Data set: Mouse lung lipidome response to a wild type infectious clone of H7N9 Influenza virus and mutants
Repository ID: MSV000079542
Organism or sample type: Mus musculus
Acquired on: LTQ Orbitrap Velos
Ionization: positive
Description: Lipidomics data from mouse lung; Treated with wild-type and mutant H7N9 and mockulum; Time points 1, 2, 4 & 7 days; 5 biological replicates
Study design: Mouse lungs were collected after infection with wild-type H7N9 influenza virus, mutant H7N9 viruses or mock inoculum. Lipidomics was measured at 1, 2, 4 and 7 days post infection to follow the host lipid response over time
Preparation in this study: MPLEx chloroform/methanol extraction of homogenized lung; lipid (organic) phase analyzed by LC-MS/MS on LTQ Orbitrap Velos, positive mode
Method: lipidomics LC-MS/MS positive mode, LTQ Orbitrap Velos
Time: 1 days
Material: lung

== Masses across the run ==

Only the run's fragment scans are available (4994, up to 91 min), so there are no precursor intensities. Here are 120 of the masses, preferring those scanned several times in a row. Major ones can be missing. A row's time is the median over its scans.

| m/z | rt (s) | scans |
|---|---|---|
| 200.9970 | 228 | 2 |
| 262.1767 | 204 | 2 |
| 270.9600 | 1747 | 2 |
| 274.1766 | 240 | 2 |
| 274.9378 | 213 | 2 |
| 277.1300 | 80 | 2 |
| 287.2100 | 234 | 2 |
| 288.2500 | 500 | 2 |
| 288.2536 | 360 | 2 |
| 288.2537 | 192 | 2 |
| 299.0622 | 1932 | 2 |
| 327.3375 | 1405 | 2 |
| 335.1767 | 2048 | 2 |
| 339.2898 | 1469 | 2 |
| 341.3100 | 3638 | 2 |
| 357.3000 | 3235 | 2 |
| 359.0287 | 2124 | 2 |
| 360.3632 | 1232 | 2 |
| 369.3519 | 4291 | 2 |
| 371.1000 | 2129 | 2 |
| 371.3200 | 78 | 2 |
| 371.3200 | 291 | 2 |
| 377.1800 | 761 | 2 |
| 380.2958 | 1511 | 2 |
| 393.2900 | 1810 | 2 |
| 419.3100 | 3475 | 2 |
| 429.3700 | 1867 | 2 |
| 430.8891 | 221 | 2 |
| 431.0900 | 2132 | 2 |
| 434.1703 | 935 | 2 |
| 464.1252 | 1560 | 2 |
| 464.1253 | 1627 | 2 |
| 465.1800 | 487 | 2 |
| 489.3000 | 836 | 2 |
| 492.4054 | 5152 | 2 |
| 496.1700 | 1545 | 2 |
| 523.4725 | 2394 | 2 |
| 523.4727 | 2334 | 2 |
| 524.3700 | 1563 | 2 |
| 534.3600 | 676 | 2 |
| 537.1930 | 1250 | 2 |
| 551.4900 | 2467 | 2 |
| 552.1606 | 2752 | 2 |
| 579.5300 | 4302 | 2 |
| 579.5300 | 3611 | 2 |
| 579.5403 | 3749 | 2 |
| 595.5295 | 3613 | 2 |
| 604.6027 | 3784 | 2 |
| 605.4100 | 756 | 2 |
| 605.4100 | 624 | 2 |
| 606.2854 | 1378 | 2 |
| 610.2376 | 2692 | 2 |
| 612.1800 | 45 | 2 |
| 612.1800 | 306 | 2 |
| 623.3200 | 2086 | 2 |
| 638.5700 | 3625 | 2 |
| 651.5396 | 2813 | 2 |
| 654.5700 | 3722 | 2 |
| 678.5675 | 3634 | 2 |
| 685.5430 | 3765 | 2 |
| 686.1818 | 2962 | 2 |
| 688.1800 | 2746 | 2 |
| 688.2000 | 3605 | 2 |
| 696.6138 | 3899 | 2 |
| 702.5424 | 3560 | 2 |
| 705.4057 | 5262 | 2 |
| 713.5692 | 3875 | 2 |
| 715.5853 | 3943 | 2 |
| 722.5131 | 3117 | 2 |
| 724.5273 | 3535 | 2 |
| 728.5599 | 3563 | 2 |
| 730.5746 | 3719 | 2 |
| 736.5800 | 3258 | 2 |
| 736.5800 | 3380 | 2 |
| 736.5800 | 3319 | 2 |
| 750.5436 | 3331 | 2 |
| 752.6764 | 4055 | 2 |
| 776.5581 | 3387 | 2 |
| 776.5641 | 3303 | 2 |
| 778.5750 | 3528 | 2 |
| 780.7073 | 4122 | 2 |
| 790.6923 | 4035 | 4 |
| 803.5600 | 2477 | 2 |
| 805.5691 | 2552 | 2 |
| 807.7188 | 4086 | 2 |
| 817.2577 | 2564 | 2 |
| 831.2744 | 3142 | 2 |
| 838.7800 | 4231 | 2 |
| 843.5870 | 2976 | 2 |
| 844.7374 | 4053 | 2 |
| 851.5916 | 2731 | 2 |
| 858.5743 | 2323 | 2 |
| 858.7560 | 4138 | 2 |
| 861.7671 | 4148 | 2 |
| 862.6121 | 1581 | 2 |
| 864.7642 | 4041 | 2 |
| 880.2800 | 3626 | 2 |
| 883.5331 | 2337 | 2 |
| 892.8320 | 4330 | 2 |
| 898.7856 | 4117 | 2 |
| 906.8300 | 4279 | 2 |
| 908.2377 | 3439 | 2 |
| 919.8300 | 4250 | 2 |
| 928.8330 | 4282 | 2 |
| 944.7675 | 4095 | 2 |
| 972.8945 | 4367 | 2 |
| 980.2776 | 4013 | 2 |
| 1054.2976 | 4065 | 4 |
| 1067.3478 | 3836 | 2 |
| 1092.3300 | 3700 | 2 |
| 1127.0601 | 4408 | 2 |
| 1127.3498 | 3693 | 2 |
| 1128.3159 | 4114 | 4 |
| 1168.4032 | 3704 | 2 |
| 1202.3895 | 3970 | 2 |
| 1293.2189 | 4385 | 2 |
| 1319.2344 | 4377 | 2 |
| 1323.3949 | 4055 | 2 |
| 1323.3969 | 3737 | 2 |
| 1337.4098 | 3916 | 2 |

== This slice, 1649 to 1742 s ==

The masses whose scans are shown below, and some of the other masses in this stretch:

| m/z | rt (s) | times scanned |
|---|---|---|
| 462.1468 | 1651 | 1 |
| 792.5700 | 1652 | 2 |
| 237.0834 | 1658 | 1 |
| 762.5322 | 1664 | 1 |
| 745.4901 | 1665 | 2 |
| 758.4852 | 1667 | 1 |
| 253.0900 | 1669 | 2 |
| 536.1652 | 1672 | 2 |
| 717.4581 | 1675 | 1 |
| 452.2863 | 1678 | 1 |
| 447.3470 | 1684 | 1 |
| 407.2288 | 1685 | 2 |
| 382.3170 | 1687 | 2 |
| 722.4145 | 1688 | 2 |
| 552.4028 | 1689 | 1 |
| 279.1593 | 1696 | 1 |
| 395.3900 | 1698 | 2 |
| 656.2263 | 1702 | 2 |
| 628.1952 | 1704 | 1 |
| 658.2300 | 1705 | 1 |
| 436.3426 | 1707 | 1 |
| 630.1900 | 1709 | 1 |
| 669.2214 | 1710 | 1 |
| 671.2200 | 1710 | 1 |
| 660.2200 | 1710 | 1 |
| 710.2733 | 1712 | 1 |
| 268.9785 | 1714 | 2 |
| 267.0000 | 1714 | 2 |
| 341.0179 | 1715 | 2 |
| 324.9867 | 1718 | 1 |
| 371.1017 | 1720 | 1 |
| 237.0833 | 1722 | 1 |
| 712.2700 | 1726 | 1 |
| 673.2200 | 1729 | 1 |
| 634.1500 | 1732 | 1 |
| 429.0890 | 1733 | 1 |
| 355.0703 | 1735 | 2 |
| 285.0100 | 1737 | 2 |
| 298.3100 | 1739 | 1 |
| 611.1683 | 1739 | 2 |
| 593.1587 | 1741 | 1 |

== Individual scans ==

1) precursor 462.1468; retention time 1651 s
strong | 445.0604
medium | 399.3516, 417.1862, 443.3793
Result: Reads as siloxane background ion. A better scan would help confirm this. (p = 0.93)

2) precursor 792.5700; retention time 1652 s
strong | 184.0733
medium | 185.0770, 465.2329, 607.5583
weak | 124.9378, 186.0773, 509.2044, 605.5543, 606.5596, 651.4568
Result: Likely formula C42H82NO10P ([M+H]+, ion C42H83NO10P+). (p = 0.77). Class: Glycerophospholipids.
Assigned peaks: 184.0733 = C5H15NO4P+

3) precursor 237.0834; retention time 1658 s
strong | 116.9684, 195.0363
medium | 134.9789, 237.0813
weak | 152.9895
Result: Reads as inorganic or metal-containing ion. (p = 0.93)

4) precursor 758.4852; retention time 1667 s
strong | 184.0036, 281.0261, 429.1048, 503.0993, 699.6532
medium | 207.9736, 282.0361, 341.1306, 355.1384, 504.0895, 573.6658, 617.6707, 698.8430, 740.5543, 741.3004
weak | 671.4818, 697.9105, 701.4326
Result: Ion formula probably C44H64N5O6+. This ion alone may not settle the call.

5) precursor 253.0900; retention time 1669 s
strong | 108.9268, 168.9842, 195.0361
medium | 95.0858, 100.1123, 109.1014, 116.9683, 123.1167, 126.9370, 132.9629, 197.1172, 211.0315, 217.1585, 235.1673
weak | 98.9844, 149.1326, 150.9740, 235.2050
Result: Small ions: 123.1167 C9H15+, 109.1014 C8H13+, 95.0858 C7H11+.

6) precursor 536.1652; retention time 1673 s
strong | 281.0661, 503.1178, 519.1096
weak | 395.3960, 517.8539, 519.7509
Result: Reads as siloxane background ion. A better scan would help confirm this. (p = 0.93)

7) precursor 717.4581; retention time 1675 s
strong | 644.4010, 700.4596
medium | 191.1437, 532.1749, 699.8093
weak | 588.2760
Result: [M+NH4]+ of C42H57N3O6, probably Antioxidant TH-1790, Cc1cc(C(C)(C)C)c(O)c(C)c1Cn1c(=O)n(Cc2c(C)cc(C(C)(C)C)c(O)c2C)c(=O)n(Cc2c(C)cc(C(C)(C)C)c(O)c2C)c1=O. A better scan would help confirm this. (p = 0.74).
Chance of each structure for C42H57N3O6 [M+NH4]+: Antioxidant TH-1790, Cc1cc(C(C)(C)C)c(O)c(C)c1Cn1c(=O)n(Cc2c(C)cc(C(C)(C)C)c(O)c2C)c(=O)n(Cc2c(C)cc(C(C)(C)C)c(O)c2C)c1=O 0.74; other 0.26
Assigned peaks: 191.1437 = C13H19O+; 700.4596 = C42H60N4O5+•

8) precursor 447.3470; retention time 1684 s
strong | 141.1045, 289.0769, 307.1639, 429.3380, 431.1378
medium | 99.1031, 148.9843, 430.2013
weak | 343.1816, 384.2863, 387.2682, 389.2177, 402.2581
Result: Ion formula probably C28H47O4+. Some main peaks are unassigned, so the spectrum may be mixed.

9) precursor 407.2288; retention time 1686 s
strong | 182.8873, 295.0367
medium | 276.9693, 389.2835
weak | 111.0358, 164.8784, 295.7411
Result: The ion is C20H39O4S2+. A better scan would help confirm this. Some main peaks are unassigned, so the spectrum may be mixed.

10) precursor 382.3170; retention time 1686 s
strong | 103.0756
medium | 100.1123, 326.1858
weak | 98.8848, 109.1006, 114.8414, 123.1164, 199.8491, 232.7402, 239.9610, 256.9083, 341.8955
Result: Small ions: 103.0756 C5H11O2+, 100.1123 C6H14N+.

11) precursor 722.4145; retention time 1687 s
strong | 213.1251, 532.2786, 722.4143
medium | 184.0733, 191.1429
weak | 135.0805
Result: Likely formula C42H57N3O6 ([M+Na]+, ion C42H57N3NaO6+). (p = 0.88). Class: Benzene and substituted derivatives.
Assigned peaks: 191.1429 = C13H19O+; 213.1251 = C13H18NaO+; 532.2786 = C29H39N3NaO5+; 722.4143 = C42H57N3NaO6+ precursor

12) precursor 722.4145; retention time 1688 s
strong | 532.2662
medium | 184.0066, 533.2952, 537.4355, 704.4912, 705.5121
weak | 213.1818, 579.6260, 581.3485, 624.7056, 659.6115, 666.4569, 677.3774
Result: Tentatively Antioxidant TH-1790, Cc1cc(C(C)(C)C)c(O)c(C)c1Cn1c(=O)n(Cc2c(C)cc(C(C)(C)C)c(O)c2C)c(=O)n(Cc2c(C)cc(C(C)(C)C)c(O)c2C)c1=O (C42H57N3O6, [M+Na]+). (p = 0.53). Class: Benzene and substituted derivatives. A better scan would help confirm this.
Chance of each structure for C42H57N3O6 [M+Na]+: Antioxidant TH-1790, Cc1cc(C(C)(C)C)c(O)c(C)c1Cn1c(=O)n(Cc2c(C)cc(C(C)(C)C)c(O)c2C)c(=O)n(Cc2c(C)cc(C(C)(C)C)c(O)c2C)c1=O 0.53; CCc1cc(Cn2c(=O)n(Cc3cc(CC)c(O)c(C(C)(C)C)c3)c(=O)n(Cc3cc(CC)c(O)c(C(C)(C)C)c3)c2=O)cc(C(C)(C)C)c1O 0.03; CC(C)c1cc(Cn2c(=O)n(Cc3cc(C(C)C)c(O)c(C(C)C)c3)c(=O)n(Cc3cc(C(C)C)c(O)c(C(C)C)c3)c2=O)cc(C(C)C)c1O 0.03; other 0.41
Assigned peaks: 532.2662 = C30H39NNaO6+

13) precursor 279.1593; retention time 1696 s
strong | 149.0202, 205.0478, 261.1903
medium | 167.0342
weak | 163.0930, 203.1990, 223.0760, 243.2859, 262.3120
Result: Ion formula probably C16H23O4+. Some main peaks are unassigned, so the spectrum may be mixed.

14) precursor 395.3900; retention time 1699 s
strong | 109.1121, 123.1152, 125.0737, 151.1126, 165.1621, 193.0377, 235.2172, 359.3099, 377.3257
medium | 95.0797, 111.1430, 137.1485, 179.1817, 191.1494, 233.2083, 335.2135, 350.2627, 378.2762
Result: The ion is C26H51O2+. A better scan would help confirm this. Some main peaks are unassigned, so the spectrum may be mixed.

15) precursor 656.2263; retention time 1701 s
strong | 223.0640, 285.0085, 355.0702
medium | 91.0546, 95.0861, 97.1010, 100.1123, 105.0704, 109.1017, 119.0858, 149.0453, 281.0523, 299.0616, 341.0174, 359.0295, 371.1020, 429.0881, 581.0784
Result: Reads as siloxane background ion. (p = 0.95)

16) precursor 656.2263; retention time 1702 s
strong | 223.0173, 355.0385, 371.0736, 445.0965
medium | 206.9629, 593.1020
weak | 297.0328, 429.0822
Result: Reads as siloxane background ion. A better scan would help confirm this. (p = 0.93)

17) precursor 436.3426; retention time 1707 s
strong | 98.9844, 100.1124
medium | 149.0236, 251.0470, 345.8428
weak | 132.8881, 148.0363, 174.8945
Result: Ion formula probably C26H46NO4+. A better scan would help confirm this. (p = 0.85).
Assigned peaks: 149.0236 = C8H5O3+

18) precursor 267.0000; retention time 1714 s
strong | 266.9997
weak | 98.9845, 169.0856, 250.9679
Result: Reads as inorganic or metal-containing ion. (p = 0.80)

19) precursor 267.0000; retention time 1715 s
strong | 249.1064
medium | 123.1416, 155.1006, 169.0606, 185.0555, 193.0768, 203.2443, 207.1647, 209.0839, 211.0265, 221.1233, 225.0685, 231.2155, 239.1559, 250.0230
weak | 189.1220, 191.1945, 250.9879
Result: Reads as inorganic or metal-containing ion. A better scan would help confirm this. (p = 0.78)

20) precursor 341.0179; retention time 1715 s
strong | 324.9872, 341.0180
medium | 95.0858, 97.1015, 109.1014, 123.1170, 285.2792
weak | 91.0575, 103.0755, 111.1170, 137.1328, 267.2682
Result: Small ions: 137.1328 C10H17+, 123.1170 C9H15+, 111.1170 C8H15+, 109.1014 C8H13+, 97.1015 C7H13+, 95.0858 C7H11+. Formula candidates: C10H15O9P2+, score 0.16.

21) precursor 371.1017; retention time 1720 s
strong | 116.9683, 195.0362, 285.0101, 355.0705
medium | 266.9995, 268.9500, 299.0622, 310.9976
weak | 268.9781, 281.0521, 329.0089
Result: Reads as siloxane background ion. (p = 0.95)

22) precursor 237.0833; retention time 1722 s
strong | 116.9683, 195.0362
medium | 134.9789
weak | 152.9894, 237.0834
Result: Reads as inorganic or metal-containing ion. (p = 0.93)

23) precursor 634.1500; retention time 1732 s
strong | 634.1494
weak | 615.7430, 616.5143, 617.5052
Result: Ion formula probably C39H24NO8+.

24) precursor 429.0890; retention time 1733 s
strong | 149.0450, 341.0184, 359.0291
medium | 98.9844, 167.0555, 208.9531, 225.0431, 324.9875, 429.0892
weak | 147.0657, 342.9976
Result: Reads as siloxane background ion. (p = 0.95)

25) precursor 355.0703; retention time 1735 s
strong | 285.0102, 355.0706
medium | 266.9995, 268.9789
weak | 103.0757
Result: Reads as siloxane background ion. (p = 0.95)

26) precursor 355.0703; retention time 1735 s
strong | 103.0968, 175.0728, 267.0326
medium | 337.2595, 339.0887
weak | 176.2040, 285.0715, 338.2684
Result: Reads as siloxane background ion. A better scan would help confirm this. (p = 0.93)

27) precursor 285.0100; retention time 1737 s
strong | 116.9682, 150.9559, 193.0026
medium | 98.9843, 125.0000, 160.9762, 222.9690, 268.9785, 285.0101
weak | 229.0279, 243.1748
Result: Reads as inorganic or metal-containing ion. (p = 0.80)

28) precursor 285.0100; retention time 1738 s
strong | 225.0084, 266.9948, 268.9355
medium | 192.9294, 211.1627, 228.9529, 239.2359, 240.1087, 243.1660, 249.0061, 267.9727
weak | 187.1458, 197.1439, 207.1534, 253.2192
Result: Reads as inorganic or metal-containing ion. A better scan would help confirm this. (p = 0.78)

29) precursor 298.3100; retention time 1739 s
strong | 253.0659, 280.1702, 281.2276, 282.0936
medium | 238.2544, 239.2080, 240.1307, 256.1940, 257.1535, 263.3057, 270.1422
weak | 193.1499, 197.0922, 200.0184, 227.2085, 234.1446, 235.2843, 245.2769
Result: Ion formula probably C19H40NO+. Some main peaks are unassigned, so the spectrum may be mixed.

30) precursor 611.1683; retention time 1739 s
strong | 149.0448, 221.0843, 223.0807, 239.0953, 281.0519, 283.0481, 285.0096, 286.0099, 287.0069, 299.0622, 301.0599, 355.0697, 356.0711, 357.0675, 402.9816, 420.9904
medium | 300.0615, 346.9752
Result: Small ions: 149.0448 C5H9O5+.

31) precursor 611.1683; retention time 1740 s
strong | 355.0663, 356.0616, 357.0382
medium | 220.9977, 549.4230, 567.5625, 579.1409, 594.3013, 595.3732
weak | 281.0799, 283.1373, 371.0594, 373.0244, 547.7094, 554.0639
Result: Reads as siloxane background ion. A better scan would help confirm this. (p = 0.93)

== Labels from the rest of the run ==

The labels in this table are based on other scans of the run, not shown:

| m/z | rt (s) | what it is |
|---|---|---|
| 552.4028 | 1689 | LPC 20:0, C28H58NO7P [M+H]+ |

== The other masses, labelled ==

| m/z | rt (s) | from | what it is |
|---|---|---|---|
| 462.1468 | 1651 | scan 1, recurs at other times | probably a siloxane background ion (perhaps background, or a peak's tail) |
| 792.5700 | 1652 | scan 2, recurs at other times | probably C42H82NO10P [M+H]+ (perhaps background, or a peak's tail) |
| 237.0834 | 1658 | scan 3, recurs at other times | probably an inorganic or metal-containing ion (perhaps background, or a peak's tail) |
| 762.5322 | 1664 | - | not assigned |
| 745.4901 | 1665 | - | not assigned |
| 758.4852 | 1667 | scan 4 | tentatively C44H64N5O6+ |
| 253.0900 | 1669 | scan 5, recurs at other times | not assigned (perhaps background, or a peak's tail) |
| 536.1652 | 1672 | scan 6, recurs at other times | probably a siloxane background ion (perhaps background, or a peak's tail) |
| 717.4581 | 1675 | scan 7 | likely Antioxidant TH-1790, C42H57N3O6 [M+NH4]+, usually a lab contaminant |
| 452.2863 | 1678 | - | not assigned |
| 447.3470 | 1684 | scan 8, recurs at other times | tentatively C28H47O4+ (the spectrum may be mixed) (perhaps background, or a peak's tail) |
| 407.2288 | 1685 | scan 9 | probably C20H39O4S2+ (the spectrum may be mixed) |
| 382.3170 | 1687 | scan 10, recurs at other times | not assigned (perhaps background, or a peak's tail) |
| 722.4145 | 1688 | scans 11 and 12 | tentatively Antioxidant TH-1790, C42H57N3O6 [M+Na]+, usually a lab contaminant |
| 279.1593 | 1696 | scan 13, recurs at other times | tentatively C16H23O4+ (the spectrum may be mixed) (perhaps background, or a peak's tail) |
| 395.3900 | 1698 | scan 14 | probably C26H51O2+ (the spectrum may be mixed) |
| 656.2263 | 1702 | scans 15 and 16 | probably a siloxane background ion |
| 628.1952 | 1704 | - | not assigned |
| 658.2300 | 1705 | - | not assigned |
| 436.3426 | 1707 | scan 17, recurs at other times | tentatively C26H46NO4+ (perhaps background, or a peak's tail) |
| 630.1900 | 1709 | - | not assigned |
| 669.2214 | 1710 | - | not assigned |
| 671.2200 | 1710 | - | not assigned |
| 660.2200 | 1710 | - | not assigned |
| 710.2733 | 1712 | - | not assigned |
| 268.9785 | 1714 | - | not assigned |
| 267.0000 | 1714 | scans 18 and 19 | probably an inorganic or metal-containing ion |
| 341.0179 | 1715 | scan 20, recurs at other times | not assigned (perhaps background, or a peak's tail) |
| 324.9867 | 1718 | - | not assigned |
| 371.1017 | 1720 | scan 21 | probably a siloxane background ion |
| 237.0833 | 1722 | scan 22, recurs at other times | probably an inorganic or metal-containing ion (perhaps background, or a peak's tail) |
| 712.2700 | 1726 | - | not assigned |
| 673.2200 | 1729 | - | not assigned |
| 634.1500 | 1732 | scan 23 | tentatively C39H24NO8+ |
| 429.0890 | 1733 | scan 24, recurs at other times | probably a siloxane background ion (perhaps background, or a peak's tail) |
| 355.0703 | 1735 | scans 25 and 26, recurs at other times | probably a siloxane background ion (perhaps background, or a peak's tail) |
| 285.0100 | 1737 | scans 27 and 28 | probably an inorganic or metal-containing ion |
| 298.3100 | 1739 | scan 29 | tentatively C19H40NO+ (the spectrum may be mixed) |
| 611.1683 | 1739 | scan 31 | probably a siloxane background ion |
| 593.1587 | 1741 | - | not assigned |